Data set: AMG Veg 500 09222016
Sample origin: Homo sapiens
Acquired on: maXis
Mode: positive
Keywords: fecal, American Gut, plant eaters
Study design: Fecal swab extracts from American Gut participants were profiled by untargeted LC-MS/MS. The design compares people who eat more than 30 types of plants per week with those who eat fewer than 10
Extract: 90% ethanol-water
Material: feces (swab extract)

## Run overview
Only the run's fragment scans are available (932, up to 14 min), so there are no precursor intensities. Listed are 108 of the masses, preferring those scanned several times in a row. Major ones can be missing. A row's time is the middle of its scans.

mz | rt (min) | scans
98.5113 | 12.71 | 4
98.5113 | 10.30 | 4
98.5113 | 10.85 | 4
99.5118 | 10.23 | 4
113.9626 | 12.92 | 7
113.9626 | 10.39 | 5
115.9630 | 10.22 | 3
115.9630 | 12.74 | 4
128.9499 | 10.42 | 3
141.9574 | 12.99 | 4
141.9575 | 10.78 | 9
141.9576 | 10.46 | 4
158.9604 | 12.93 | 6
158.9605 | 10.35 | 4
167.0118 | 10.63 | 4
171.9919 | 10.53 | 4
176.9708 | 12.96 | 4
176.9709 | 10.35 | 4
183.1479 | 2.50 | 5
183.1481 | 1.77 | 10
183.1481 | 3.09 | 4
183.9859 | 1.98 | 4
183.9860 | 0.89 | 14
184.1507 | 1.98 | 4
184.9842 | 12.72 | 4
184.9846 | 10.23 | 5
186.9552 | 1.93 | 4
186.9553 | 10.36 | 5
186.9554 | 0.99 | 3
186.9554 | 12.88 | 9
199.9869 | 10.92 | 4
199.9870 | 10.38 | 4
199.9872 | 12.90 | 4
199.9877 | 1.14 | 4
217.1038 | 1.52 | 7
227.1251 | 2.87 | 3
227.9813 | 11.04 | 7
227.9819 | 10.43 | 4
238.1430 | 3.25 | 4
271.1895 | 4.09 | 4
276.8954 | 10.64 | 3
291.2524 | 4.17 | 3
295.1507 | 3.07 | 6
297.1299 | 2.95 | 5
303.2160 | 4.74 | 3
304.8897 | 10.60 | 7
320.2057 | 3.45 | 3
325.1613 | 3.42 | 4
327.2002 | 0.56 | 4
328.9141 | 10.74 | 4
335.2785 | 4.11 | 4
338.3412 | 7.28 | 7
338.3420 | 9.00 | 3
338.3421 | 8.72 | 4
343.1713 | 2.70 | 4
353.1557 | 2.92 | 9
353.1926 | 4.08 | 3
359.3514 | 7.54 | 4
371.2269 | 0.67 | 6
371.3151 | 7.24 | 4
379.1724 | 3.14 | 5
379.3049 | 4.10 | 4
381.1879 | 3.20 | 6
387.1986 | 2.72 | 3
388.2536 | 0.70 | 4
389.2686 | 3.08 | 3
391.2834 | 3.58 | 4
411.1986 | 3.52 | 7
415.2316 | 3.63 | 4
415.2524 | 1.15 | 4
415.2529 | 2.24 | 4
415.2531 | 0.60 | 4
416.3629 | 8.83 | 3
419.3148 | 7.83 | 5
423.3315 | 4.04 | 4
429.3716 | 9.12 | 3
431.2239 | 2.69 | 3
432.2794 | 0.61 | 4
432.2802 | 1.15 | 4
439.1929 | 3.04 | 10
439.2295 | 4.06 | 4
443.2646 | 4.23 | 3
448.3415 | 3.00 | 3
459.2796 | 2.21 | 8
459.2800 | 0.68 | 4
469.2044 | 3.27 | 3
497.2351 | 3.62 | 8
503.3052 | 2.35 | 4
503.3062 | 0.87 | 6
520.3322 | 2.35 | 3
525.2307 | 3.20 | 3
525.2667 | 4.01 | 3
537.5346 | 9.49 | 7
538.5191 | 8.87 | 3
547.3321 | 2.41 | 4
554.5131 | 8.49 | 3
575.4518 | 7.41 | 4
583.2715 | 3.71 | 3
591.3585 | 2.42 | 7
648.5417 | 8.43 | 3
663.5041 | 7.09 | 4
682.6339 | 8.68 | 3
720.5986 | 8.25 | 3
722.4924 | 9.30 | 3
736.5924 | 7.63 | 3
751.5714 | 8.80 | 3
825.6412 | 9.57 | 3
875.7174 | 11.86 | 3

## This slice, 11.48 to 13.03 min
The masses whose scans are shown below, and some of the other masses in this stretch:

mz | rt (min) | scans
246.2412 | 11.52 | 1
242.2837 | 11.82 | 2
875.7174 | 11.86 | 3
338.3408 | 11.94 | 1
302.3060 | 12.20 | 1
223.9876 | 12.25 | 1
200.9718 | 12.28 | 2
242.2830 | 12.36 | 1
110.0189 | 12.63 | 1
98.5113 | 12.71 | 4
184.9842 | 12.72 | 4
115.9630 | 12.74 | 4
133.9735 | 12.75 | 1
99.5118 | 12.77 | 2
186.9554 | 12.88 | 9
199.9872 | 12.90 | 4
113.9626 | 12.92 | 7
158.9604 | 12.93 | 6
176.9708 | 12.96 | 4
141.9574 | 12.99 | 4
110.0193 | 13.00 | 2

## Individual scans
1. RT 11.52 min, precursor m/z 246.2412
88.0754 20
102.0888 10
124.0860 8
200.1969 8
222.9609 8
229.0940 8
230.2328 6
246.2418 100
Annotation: Tentative composition C14H32NO2+. This scan alone may not settle the call.

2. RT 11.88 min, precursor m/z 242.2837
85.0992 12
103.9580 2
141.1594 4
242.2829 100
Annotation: The ion is C16H36N+.

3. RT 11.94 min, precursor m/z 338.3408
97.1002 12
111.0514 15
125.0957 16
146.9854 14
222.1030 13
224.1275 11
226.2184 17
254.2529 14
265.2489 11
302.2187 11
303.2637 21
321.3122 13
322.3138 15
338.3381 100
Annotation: Tentative composition C22H44NO+. This scan alone may not settle the call.

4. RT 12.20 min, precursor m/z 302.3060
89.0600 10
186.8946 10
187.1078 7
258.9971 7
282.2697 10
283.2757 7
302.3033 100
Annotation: Tentative composition C18H40NO2+.

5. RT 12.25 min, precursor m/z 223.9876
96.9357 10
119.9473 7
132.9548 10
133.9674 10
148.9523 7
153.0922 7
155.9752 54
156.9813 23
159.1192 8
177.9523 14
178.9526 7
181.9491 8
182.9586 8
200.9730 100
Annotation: Likely inorganic or metal-containing ion. (p = 0.80)

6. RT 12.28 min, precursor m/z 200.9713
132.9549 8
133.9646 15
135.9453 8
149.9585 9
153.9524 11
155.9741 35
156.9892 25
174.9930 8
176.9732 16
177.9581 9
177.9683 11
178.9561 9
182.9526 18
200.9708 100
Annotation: Likely inorganic or metal-containing ion. (p = 0.65)

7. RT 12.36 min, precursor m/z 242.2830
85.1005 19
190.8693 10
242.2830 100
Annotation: Tentative composition C16H36N+. This scan alone may not settle the call. (p = 0.80).
Annotated peaks: 85.1005: C6H13+ | 242.2830: C16H36N+ precursor

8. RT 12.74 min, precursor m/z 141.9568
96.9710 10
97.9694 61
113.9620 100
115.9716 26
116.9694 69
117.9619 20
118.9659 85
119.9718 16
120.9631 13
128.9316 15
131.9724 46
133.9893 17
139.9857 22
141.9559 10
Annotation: Likely inorganic or metal-containing ion. (p = 0.80)

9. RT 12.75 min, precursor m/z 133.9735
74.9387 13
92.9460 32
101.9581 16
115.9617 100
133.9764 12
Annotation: Tentative composition C3H4NOS2+. (p = 0.54).
Annotated peaks: 92.9460: CHOS2+ | 115.9617: C3H2NS2+

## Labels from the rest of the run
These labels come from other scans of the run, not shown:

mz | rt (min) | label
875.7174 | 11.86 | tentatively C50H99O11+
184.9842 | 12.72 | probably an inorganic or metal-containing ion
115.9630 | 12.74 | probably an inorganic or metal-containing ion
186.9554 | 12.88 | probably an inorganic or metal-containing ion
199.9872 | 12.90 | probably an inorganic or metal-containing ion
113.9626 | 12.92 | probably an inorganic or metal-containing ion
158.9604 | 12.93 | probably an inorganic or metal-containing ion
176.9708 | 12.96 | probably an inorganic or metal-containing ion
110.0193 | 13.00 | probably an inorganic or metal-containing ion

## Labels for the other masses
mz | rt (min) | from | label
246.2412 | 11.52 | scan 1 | tentatively C14H32NO2+
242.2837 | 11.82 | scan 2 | probably C16H36N+
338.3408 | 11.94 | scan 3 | tentatively C22H44NO+
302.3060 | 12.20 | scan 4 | tentatively C18H40NO2+
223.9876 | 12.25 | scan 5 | probably an inorganic or metal-containing ion
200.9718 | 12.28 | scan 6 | probably an inorganic or metal-containing ion
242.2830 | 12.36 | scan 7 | tentatively C16H36N+
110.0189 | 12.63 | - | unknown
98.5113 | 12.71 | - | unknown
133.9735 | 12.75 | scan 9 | tentatively C3H4NOS2+
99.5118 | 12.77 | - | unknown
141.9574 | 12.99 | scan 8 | probably an inorganic or metal-containing ion